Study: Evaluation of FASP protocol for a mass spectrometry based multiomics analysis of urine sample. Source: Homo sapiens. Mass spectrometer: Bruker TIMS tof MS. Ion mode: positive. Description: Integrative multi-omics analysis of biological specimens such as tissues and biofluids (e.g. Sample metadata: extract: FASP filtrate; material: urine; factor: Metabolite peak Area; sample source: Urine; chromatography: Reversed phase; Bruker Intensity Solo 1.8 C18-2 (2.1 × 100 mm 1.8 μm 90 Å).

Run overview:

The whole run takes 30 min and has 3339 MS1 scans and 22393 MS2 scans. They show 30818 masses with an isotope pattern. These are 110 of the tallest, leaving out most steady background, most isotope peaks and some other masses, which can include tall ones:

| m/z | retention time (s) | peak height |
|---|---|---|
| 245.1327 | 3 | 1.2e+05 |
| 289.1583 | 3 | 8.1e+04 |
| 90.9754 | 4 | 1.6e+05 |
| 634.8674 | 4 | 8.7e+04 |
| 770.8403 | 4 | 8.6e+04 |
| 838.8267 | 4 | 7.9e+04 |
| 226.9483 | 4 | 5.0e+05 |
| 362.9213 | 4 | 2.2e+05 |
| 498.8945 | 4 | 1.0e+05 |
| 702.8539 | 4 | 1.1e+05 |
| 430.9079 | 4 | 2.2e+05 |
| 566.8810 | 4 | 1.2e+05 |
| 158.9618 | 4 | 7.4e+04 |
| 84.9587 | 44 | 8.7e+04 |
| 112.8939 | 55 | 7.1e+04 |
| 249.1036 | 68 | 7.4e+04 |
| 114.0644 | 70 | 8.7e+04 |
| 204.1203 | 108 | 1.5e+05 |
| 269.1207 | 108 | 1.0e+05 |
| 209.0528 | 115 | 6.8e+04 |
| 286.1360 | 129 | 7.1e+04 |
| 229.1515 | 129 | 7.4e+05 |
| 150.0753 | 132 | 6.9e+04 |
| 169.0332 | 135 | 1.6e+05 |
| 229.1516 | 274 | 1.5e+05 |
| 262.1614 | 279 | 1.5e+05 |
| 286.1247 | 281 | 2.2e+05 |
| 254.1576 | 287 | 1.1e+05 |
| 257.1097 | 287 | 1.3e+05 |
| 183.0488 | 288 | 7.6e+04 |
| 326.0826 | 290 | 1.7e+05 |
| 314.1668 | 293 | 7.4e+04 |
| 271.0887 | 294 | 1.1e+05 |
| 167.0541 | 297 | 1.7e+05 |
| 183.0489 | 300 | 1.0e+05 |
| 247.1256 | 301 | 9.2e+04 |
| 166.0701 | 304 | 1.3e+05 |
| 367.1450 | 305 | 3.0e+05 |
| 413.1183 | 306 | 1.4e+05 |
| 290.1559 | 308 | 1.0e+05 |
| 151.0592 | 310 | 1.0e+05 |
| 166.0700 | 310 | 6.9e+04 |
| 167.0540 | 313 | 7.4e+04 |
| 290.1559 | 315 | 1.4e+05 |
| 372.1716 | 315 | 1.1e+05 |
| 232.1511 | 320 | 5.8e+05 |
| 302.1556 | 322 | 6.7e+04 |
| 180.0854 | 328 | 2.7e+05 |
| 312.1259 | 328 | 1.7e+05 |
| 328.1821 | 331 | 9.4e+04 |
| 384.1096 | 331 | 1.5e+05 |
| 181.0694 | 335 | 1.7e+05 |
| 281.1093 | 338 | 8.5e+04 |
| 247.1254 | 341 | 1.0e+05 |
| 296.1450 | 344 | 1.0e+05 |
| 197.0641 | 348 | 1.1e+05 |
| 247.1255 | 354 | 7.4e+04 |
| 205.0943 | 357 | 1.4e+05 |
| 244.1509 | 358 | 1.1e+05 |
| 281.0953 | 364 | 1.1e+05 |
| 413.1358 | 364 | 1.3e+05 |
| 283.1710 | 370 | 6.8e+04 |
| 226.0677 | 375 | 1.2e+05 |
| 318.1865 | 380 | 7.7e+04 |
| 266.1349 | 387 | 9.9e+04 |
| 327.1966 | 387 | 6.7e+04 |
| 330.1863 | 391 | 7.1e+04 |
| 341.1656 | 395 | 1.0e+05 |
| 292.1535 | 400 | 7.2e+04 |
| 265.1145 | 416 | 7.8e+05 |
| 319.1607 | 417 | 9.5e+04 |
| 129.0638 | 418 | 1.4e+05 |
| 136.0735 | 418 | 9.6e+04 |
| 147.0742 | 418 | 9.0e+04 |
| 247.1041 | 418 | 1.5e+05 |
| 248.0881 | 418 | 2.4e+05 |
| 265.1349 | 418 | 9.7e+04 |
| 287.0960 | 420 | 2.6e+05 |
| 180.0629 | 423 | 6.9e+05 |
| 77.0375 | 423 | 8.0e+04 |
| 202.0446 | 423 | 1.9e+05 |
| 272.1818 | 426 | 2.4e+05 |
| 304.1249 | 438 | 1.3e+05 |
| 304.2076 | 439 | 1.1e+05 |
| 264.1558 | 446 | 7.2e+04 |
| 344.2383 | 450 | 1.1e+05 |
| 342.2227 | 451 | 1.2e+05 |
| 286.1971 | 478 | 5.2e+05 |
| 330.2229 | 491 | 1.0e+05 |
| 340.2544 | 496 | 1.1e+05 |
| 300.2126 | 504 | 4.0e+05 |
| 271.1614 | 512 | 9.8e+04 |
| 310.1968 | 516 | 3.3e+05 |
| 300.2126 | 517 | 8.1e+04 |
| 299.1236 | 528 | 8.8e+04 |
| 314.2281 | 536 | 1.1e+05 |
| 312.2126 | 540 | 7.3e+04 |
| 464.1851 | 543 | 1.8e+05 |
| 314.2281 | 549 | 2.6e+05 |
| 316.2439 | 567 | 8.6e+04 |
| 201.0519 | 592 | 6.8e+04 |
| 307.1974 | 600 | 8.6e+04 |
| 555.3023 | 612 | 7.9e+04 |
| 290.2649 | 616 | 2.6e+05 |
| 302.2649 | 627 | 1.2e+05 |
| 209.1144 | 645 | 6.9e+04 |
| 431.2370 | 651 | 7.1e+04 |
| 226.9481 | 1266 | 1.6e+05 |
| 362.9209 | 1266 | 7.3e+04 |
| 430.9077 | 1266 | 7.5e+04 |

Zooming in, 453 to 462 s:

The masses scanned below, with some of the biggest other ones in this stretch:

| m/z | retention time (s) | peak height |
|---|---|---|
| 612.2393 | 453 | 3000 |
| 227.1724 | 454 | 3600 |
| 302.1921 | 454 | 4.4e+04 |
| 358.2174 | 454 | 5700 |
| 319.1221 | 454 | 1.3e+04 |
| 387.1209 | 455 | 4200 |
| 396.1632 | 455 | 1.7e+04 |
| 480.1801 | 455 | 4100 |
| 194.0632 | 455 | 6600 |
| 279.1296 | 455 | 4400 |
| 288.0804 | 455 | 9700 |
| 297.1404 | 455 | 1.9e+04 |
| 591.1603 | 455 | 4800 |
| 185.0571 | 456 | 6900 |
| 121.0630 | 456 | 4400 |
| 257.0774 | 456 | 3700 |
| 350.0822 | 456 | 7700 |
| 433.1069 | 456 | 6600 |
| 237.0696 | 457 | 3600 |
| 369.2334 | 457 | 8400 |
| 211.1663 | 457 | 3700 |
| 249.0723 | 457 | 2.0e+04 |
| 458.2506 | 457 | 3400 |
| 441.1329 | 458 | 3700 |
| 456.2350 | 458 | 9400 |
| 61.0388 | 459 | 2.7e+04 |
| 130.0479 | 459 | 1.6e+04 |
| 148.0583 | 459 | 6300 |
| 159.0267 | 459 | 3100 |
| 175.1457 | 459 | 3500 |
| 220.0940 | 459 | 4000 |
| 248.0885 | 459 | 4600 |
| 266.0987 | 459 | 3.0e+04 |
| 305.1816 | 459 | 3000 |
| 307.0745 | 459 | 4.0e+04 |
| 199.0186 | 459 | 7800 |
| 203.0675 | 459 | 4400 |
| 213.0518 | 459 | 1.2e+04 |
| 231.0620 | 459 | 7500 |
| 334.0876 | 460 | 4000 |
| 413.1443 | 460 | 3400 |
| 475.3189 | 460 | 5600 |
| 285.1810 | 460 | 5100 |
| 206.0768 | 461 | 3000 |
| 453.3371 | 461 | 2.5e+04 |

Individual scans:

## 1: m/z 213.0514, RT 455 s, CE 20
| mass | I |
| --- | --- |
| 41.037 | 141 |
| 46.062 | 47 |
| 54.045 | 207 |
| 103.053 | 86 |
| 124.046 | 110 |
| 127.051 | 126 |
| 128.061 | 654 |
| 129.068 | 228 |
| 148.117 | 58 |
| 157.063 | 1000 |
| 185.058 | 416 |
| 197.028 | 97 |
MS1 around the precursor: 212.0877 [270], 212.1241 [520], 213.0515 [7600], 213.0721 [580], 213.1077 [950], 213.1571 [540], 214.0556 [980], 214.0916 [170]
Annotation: The ion is C13H9O3+.
Annotated peaks: 129.068 C10H9+ | 157.063 C11H9O+ | 185.058 C12H9O2+
Possible structures for C13H8O3 [M+H]+ (probability): pyrano[2,3-g][1]benzoxepin-2-one, O=c1ccc2ccc3c(c2o1)C=CC=CO3 0.33 | something else 0.67

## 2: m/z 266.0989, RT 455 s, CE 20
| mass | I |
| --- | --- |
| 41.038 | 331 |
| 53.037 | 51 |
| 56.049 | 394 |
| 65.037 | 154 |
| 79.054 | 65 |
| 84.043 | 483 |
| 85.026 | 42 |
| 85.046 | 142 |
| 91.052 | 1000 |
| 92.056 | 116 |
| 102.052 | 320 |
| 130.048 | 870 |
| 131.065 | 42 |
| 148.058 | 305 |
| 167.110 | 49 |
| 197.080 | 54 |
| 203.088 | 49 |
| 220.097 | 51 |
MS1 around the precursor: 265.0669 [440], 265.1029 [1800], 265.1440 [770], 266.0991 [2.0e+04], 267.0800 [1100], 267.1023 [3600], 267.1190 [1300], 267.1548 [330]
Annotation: [M+H]+ of C13H15NO5; a weak lead is N-Phenylacetylglutamic acid, O=C(O)CCC(NC(=O)Cc1ccccc1)C(=O)O or something close to it. Class: Carboxylic acids and derivatives.
Annotated peaks: 41.038 C3H5+ | 53.037 C4H5+ | 56.049 C3H6N+ | 65.037 C5H5+ | 79.054 C6H7+ | 84.043 C4H6NO+ | 91.052 C7H7+ | 130.048 C5H8NO3+ | 148.058 C5H10NO4+ | 197.080 C10H13O4+ | 220.097 C12H14NO3+
Possible structures for C13H15NO5 [M+H]+ (probability): N-Phenylacetylglutamic acid, O=C(O)CCC(NC(=O)Cc1ccccc1)C(=O)O 0.37 | something else 0.63

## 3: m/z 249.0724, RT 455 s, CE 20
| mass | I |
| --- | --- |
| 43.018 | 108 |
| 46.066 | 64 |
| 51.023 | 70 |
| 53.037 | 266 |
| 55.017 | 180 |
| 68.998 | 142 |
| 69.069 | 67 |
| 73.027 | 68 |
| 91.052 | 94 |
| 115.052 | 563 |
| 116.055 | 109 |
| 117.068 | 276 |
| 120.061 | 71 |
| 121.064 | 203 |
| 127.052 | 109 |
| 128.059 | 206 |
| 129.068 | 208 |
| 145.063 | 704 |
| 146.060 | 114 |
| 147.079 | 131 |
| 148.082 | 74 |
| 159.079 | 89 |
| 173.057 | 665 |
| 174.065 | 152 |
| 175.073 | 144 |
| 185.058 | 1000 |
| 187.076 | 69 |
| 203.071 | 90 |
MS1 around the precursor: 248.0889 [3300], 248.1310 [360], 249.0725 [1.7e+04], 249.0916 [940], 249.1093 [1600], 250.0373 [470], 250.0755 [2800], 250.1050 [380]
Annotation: Likely formula C13H12O5 ([M+H]+, ion C13H13O5+).
Annotated peaks: 43.018 C2H3O+ | 51.023 C4H3+ | 53.037 C4H5+ | 55.017 C3H3O+ | 68.998 C3HO2+ | 69.069 C5H9+ | 73.027 C3H5O2+ | 91.052 C7H7+ | 115.052 C9H7+ | 117.068 C9H9+ | 121.064 C8H9O+ | 127.052 C10H7+ | 129.068 C10H9+ | 145.063 C10H9O+ | 147.079 C10H11O+ | 159.079 C11H11O+ | 173.057 C11H9O2+ | 175.073 C11H11O2+ | 185.058 C12H9O2+ | 187.076 C12H11O2+ | 203.071 C12H11O3+
Possible structures for C13H12O5 [M+H]+ (probability): O=C1OCC2C1Cc1cc3c(cc1C2O)OCO3 0.24 | O=C1OCC2C1COC2c1ccc2c(c1)OCO2 0.09 | O=C1OCC2Cc3c(cc4c(c3O)OCO4)CC12 0.04 | something else 0.63

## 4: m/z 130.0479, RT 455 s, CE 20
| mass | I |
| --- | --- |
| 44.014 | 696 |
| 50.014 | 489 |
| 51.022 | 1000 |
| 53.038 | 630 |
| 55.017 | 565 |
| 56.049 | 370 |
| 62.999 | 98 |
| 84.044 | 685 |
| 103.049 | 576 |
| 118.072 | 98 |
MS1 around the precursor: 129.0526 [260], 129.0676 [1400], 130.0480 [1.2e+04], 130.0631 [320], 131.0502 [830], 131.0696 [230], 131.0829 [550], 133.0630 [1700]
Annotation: Likely formula C5H7NO3 ([M+H]+, ion C5H8NO3+).
Annotated peaks: 44.014 CH2NO+ | 51.022 C4H3+ | 53.038 C4H5+ | 55.017 C3H3O+ | 56.049 C3H6N+ | 84.044 C4H6NO+
Possible structures for C5H7NO3 [M+H]+ (probability): Pyroglutamic acid, O=C1CCC(C(=O)O)N1 0.09 | 4-hydroxy-2,3-dihydro-1H-pyrrole-2-carboxylic acid, O=C(O)C1CC(O)=CN1 0.04 | something else 0.87

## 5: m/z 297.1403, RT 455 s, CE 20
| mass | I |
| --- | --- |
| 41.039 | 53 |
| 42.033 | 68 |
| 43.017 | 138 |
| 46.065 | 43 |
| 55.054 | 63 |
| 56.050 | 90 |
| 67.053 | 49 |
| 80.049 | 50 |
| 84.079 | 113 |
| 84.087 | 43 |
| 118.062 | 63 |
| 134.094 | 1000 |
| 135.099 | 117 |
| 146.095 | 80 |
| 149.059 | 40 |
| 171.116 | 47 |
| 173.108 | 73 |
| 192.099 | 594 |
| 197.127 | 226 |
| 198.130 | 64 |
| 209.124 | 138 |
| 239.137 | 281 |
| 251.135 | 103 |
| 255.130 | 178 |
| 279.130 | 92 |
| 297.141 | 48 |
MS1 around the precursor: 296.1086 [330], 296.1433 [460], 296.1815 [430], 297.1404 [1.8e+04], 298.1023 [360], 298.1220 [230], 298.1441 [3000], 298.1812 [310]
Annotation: Likely formula C14H20N2O5 ([M+H]+, ion C14H21N2O5+). Class: Carboxylic acids and derivatives.
Annotated peaks: 41.039 C3H5+ | 42.033 C2H4N+ | 43.017 C2H3O+ | 46.065 C2H8N+ | 55.054 C4H7+ | 56.050 C3H6N+ | 67.053 C5H7+ | 80.049 C5H6N+ | 84.079 C5H10N+ | 134.094 C9H12N+ | 146.095 C10H12N+ | 149.059 C9H9O2+ | 171.116 C13H15+ | 173.108 C11H13N2+ | 192.099 C11H14NO2+ | 197.127 C10H17N2O2+ | 239.137 C12H19N2O3+ | 251.135 C13H19N2O3+ | 255.130 C12H19N2O4+ | 279.130 C14H19N2O4+ | 297.141 C14H21N2O5+ precursor
Possible structures for C14H20N2O5 [M+H]+ (probability): CC(=O)NC(CCCCn1cccc1C(=O)CO)C(=O)O (in silico) 0.11 | CC(=O)NC(CCCCn1c(C=O)ccc1CO)C(=O)O (in silico) 0.03 | something else 0.86

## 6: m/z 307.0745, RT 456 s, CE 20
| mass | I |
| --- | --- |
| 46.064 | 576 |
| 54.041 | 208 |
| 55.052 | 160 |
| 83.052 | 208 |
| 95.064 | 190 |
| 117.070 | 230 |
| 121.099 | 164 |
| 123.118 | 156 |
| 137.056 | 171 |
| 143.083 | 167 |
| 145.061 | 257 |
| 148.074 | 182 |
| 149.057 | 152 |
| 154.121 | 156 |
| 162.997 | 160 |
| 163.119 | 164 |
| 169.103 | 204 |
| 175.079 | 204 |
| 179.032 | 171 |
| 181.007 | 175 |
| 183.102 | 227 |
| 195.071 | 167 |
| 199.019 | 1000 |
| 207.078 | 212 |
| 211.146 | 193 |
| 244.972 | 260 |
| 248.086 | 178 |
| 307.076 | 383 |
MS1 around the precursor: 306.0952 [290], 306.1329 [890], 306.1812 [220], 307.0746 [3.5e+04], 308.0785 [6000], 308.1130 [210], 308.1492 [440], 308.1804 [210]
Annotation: Low-mass fragments fit 46.064 C2H8N+. Formula: undetermined. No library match.

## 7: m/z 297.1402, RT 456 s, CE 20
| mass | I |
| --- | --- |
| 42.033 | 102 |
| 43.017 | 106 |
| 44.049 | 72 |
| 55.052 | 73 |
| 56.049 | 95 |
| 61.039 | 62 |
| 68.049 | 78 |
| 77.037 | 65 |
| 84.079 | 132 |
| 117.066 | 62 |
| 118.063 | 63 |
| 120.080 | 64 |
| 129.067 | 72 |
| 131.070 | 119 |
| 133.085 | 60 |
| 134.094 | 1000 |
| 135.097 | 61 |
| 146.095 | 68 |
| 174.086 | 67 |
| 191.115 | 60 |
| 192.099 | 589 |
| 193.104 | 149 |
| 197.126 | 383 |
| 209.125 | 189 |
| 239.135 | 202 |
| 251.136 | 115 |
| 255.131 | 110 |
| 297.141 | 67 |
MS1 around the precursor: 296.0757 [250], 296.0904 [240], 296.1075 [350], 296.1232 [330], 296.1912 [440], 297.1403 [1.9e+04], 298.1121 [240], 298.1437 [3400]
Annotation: Likely formula C14H20N2O5 ([M+H]+, ion C14H21N2O5+). Class: Carboxylic acids and derivatives.
Annotated peaks: 42.033 C2H4N+ | 43.017 C2H3O+ | 44.049 C2H6N+ | 55.052 C4H7+ | 56.049 C3H6N+ | 68.049 C4H6N+ | 77.037 C6H5+ | 84.079 C5H10N+ | 117.066 C4H9N2O2+ | 118.063 C8H8N+ | 120.080 C8H10N+ | 129.067 C10H9+ | 131.070 C6H11O3+ | 133.085 C6H13O3+ | 134.094 C9H12N+ | 146.095 C10H12N+ | 191.115 C11H15N2O+ | 197.126 C10H17N2O2+ | 239.135 C12H19N2O3+ | 251.136 C13H19N2O3+ | 255.131 C12H19N2O4+ | 297.141 C14H21N2O5+ precursor
Possible structures for C14H20N2O5 [M+H]+ (probability): CC(=O)NC(CCCCn1cccc1C(=O)CO)C(=O)O (in silico) 0.11 | CC(=O)NC(CCCCn1c(C=O)ccc1CO)C(=O)O (in silico) 0.03 | something else 0.86

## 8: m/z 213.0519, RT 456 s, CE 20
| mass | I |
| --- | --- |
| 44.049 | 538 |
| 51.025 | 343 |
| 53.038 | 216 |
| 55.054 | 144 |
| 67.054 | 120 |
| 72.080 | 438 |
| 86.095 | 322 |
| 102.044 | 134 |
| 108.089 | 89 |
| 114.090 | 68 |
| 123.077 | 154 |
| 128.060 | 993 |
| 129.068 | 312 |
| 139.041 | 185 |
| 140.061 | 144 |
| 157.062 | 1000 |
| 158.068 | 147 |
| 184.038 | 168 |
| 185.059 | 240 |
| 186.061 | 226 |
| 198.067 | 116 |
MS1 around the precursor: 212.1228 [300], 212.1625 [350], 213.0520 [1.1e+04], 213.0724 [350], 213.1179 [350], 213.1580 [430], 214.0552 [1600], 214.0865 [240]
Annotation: Elutes with scan 3, and together they fit one molecule, C13H12O5, as [M+H]+ there and [M+H-2H2O]+ here. Going by this scan only: Losses from the precursor: CO to 185.059. Low-mass fragments fit 72.080 C4H10N+, 55.054 C4H7+, 51.025 C4H3+, 44.049 C2H6N+. Formula: undetermined. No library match.

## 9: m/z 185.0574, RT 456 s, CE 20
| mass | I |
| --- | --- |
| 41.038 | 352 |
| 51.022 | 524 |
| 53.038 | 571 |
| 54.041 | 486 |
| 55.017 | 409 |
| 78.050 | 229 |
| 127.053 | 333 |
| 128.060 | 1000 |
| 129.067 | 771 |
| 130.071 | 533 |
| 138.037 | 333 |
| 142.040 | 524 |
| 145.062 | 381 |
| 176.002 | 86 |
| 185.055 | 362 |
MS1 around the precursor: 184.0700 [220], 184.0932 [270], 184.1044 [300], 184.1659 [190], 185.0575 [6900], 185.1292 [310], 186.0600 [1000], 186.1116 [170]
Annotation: Elutes with scan 3, whose fragments include this mass, so it may be a piece formed before the scan. Going by this scan only: The ion is C12H9O2+. Possibly formed in the source.
Annotated peaks: 51.022 C4H3+ | 53.038 C4H5+ | 55.017 C3H3O+ | 127.053 C10H7+ | 129.067 C10H9+

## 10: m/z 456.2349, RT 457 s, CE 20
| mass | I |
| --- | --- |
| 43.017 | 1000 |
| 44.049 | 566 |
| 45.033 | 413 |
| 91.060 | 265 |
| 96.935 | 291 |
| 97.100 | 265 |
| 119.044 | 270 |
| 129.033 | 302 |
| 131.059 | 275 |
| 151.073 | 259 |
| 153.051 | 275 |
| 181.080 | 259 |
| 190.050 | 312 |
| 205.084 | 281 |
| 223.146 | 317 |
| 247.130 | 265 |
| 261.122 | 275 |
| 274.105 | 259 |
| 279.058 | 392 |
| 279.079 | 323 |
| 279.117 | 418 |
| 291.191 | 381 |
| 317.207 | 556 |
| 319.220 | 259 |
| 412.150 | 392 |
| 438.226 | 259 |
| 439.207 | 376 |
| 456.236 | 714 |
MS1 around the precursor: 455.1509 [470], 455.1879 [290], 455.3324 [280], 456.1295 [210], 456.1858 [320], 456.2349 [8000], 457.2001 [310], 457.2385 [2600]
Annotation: Losses from the precursor: NH3 to 439.207, H2O to 438.226. Low-mass fragments fit 97.100 C7H13+, 45.033 C2H5O+, 44.049 C2H6N+, 43.017 C2H3O+. Formula: undetermined. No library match.

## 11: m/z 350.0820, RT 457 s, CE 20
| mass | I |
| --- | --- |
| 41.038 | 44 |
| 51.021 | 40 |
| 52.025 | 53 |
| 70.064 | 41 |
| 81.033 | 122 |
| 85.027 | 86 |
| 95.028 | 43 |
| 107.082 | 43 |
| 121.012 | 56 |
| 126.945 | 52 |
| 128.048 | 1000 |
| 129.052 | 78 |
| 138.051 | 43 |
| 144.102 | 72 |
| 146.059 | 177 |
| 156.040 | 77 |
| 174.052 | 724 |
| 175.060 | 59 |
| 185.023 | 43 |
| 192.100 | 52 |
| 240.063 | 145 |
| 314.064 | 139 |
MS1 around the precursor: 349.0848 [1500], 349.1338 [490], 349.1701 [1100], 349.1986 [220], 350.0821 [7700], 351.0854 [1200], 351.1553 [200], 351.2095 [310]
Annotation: Likely formula C16H15NO8 ([M+H]+, ion C16H16NO8+). A better scan would help confirm this.
Annotated peaks: 41.038 C3H5+ | 51.021 C4H3+ | 70.064 C4H8N+ | 81.033 C5H5O+ | 85.027 C4H5O2+ | 121.012 C3H5O5+ | 128.048 C9H6N+ | 146.059 C9H8NO+ | 174.052 C10H8NO2+ | 175.060 C7H11O5+ | 240.063 C14H10NO3+ | 314.064 C16H12NO6+

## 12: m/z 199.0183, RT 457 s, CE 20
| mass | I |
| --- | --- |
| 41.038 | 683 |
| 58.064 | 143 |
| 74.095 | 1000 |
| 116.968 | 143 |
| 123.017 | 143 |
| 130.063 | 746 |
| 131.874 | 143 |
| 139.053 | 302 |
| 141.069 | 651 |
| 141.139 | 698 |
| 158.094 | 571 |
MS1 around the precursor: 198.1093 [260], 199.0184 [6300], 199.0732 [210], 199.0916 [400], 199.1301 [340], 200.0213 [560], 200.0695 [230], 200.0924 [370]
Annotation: Low-mass fragments fit 41.038 C3H5+. Formula: undetermined. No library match.

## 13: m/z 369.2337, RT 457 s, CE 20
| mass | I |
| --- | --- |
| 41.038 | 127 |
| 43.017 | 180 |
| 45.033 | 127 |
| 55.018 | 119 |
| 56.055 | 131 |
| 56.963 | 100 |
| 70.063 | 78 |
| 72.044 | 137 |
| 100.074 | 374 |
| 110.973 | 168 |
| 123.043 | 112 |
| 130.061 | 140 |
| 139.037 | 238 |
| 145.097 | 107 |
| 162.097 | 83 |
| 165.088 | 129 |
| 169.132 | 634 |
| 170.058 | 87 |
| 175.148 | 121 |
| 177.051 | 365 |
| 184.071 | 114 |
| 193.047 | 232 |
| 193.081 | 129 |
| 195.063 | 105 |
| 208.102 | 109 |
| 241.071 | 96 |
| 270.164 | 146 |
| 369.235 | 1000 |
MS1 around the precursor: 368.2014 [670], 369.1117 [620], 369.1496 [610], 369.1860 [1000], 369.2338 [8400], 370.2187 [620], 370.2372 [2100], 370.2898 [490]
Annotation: Ion formula probably C19H33N2O5+. A better scan would help confirm this.
Annotated peaks: 41.038 C3H5+ | 43.017 C2H3O+ | 45.033 C2H5O+ | 55.018 C3H3O+ | 72.044 C3H6NO+ | 100.074 C5H10NO+ | 123.043 C7H7O2+ | 139.037 C7H7O3+ | 145.097 C6H13N2O2+ | 165.088 C5H13N2O4+ | 169.132 C9H17N2O+ | 170.058 C11H8NO+ | 175.148 C13H19+ | 177.051 C5H9N2O5+ | 193.047 C10H9O4+ | 193.081 C6H13N2O5+ | 195.063 C10H11O4+ | 369.235 C19H33N2O5+ precursor

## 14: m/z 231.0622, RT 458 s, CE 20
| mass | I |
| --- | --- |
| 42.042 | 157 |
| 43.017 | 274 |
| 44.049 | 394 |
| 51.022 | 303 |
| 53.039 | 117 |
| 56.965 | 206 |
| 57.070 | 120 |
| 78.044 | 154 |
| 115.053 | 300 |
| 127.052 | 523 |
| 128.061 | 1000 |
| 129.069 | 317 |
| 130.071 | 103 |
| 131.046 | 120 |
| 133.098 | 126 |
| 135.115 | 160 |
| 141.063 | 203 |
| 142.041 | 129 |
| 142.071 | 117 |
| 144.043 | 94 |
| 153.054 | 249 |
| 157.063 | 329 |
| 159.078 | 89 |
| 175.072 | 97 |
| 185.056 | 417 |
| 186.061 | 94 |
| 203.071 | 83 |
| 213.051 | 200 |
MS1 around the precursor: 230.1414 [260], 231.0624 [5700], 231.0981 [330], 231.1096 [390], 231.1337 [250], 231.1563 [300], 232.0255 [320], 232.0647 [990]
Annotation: The ion is C13H11O4+. A better scan would help confirm this.
Annotated peaks: 43.017 C2H3O+ | 51.022 C4H3+ | 53.039 C4H5+ | 115.053 C9H7+ | 127.052 C10H7+ | 129.069 C10H9+ | 157.063 C11H9O+ | 159.078 C11H11O+ | 203.071 C12H11O3+
Possible structures for C13H10O4 [M+H]+ (probability): CC1(O)COC2=CC(=O)C(=O)c3cccc1c32 0.11 | Nocardione A, CC1CC2=C(O1)c1cccc(O)c1C(=O)C2=O 0.11 | Coniochaeton A, Cc1cc(O)c2c(=O)c3c(oc2c1)CCC3=O 0.05 | something else 0.73

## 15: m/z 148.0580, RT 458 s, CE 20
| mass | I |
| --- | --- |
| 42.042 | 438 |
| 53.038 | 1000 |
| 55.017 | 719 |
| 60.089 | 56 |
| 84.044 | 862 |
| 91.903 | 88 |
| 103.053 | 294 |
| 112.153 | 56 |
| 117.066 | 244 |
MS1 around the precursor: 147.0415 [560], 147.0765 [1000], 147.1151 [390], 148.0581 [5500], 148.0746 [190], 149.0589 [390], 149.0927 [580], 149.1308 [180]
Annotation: Comes out with scan 2, whose fragments include this mass, so it may be a piece formed before the scan. Without that clue: Ion formula probably C5H10NO4+.
Annotated peaks: 53.038 C4H5+ | 55.017 C3H3O+ | 84.044 C4H6NO+

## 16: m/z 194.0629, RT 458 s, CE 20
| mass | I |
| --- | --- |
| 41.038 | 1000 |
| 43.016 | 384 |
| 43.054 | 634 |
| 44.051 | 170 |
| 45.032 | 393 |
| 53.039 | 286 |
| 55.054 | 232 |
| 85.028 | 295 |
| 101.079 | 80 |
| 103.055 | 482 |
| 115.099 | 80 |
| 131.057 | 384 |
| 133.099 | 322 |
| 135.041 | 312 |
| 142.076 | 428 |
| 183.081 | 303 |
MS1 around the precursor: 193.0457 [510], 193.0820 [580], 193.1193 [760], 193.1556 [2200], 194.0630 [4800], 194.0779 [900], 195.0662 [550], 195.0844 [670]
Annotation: Ranked ion formulas (unconfirmed): C10H12NOS+, score 0.69. The first would be C10H11NOS as [M+H]+. Assuming C10H12NOS+: peaks explained: 103.055 C8H7+, 55.054 C4H7+, 53.039 C4H5+, 45.032 C2H5O+, 44.051 C2H6N+, 43.054 C3H7+, 43.016 C2H3O+, 41.038 C3H5+. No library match.

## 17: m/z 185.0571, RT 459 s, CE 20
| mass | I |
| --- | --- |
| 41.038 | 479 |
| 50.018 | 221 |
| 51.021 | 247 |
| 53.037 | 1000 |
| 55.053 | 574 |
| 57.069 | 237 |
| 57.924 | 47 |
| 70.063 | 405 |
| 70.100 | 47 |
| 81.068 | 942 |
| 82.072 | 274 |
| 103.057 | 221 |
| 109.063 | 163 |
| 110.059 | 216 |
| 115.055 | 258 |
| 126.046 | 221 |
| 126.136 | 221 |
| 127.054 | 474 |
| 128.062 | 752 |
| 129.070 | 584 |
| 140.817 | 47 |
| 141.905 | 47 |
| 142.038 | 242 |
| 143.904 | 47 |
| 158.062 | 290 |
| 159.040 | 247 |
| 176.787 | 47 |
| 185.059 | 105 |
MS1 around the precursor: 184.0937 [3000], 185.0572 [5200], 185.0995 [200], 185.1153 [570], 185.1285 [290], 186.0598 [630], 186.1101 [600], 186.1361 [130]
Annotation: Appears at about the same time as scan 3, whose fragments include this mass, so it may be a piece formed before the scan. Going by this scan only: Low-mass fragments fit 70.063 C4H8N+, 57.069 C4H9+, 55.053 C4H7+, 41.038 C3H5+. Often a marker: 70.063 (proline immonium); isomers are possible. Formula: undetermined. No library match.

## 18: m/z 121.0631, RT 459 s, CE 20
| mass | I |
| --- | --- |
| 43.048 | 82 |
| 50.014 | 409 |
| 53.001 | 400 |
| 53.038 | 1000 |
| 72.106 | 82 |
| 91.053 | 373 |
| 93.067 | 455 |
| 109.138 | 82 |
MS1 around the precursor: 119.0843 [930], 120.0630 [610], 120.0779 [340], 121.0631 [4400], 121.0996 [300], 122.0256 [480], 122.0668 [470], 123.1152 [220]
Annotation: Comes out with scan 3, which has this ion among its fragments, so it may be a piece broken off in the ion source. Going by this scan only: Ion formula probably C8H9O+.
Annotated peaks: 53.001 C3HO+ | 53.038 C4H5+ | 91.053 C7H7+

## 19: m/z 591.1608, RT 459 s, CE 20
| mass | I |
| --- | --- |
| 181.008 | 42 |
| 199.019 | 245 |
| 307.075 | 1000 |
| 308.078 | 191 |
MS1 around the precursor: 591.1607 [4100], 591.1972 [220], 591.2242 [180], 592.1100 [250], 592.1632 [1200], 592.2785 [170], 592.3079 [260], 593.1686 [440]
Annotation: Ion formula probably C26H32NaO14+.
Annotated peaks: 181.008 C6H6NaO5+

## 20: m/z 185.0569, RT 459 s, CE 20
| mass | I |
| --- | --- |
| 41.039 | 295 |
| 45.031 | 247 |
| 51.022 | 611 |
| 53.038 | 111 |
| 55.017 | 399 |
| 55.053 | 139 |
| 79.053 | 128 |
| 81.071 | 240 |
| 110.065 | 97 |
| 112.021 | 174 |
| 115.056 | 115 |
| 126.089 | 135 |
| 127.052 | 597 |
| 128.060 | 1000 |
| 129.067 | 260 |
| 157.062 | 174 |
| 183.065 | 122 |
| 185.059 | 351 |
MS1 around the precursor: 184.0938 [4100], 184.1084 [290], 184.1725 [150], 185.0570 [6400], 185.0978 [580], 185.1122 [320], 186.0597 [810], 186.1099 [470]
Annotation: Comes out with scan 3, which has this ion among its fragments, so it may be a piece formed before the scan. Without that clue: The ion is C12H9O2+. Possibly formed in the source.
Annotated peaks: 51.022 C4H3+ | 53.038 C4H5+ | 55.017 C3H3O+ | 127.052 C10H7+ | 157.062 C11H9O+ | 185.059 C12H9O2+ precursor

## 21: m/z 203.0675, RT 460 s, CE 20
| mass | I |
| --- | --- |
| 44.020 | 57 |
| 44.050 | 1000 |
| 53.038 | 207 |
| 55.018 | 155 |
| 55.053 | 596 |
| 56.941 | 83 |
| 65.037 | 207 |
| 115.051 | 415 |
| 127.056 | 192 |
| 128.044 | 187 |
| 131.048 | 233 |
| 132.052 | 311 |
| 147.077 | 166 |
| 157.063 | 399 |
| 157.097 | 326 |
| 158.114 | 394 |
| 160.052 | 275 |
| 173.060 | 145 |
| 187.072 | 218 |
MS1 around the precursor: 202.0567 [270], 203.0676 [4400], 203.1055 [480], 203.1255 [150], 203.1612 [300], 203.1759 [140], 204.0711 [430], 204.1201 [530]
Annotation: The ion is C12H11O3+. A better scan would help confirm this. Much of the strong signal is not assigned to this ion.

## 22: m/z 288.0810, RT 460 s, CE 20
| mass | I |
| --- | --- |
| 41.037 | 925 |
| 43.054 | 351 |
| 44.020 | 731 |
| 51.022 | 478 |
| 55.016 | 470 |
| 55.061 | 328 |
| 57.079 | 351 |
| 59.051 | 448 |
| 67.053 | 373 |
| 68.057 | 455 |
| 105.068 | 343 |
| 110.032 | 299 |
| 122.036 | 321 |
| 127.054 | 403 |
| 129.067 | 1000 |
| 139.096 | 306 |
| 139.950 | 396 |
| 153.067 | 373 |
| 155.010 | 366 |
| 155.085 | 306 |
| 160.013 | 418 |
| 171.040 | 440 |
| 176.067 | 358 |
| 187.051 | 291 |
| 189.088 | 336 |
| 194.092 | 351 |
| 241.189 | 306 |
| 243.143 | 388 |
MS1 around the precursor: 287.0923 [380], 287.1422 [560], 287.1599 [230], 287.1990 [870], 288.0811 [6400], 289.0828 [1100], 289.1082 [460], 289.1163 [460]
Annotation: Ion formula probably C13H15NNaO5+. Another ion of the same compound would help confirm this.
Annotated peaks: 41.037 C3H5+ | 43.054 C3H7+ | 59.051 C3H7O+ | 127.054 C10H7+ | 155.085 C12H11+ | 171.040 C9H8NaO2+ | 176.067 C8H11NNaO2+ | 189.088 C10H14NaO2+

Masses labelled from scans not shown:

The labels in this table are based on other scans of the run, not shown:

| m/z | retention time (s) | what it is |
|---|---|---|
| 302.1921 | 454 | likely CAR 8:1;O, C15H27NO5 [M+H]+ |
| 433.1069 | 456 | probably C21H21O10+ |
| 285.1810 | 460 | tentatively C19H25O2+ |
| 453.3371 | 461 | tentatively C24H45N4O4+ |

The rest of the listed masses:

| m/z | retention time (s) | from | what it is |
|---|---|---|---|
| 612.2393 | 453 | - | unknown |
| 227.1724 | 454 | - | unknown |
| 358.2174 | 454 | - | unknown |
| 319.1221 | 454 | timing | probably [M+Na]+ of the molecule that gives 297.1404 (C14H20N2O5) |
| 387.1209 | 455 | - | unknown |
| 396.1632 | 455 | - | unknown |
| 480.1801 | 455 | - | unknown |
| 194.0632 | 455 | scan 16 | unknown |
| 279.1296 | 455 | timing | probably [M+H-H2O]+ of the molecule that gives 297.1404 (C14H20N2O5) |
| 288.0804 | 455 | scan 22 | tentatively C13H15NNaO5+ |
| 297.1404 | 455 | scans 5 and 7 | probably C14H20N2O5 [M+H]+ |
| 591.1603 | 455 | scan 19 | tentatively C26H32NaO14+ |
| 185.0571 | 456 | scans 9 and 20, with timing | C12H9O2+, probably an in-source fragment of the molecule that gives 249.0723 (C13H12O5) |
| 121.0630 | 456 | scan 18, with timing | C8H9O+, probably an in-source fragment of the molecule that gives 249.0723 (C13H12O5) |
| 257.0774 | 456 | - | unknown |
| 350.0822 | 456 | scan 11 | probably C16H15NO8 [M+H]+ |
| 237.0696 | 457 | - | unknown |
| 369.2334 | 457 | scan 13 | tentatively C19H33N2O5+ |
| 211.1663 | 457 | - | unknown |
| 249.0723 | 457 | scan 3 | probably C13H12O5 [M+H]+ |
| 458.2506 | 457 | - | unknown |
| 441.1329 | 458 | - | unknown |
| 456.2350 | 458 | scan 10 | unknown |
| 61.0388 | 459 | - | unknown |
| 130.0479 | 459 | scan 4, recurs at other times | probably C5H7NO3 [M+H]+ (perhaps background, or a peak's tail) |
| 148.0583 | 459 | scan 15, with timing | C5H10NO4+, probably an in-source fragment of the molecule that gives 266.0987 (tentatively N-Phenylacetylglutamic acid or an isomer) |
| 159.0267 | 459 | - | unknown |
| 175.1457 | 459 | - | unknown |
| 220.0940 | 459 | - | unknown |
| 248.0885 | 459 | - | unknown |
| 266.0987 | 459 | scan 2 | tentatively N-Phenylacetylglutamic acid or an isomer, C13H15NO5 [M+H]+ |
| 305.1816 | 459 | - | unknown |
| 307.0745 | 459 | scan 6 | unknown |
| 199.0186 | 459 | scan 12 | unknown |
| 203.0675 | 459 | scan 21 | probably C12H11O3+ (the spectrum may be mixed) |
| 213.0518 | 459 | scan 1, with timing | probably [M+H-2H2O]+ of the molecule that gives 249.0723 (C13H12O5) |
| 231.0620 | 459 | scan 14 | probably C13H11O4+ |
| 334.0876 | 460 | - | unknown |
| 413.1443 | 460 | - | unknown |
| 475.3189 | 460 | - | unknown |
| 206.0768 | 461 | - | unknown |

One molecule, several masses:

- At 455 s, 3 masses probably come from one molecule, C14H20N2O5: 297.1404 [M+H]+, 319.1221 [M+Na]+ and 279.1296 [M+H-H2O]+.
- At 457 s, 4 masses probably come from one molecule, C13H12O5: 249.0723 [M+H]+, 213.0518 [M+H-2H2O]+, 121.0630 fragment and 185.0571 fragment.
- At 459 s, 2 masses probably come from one molecule, tentatively N-Phenylacetylglutamic acid or an isomer (C13H15NO5): 266.0987 [M+H]+ and 148.0583 fragment.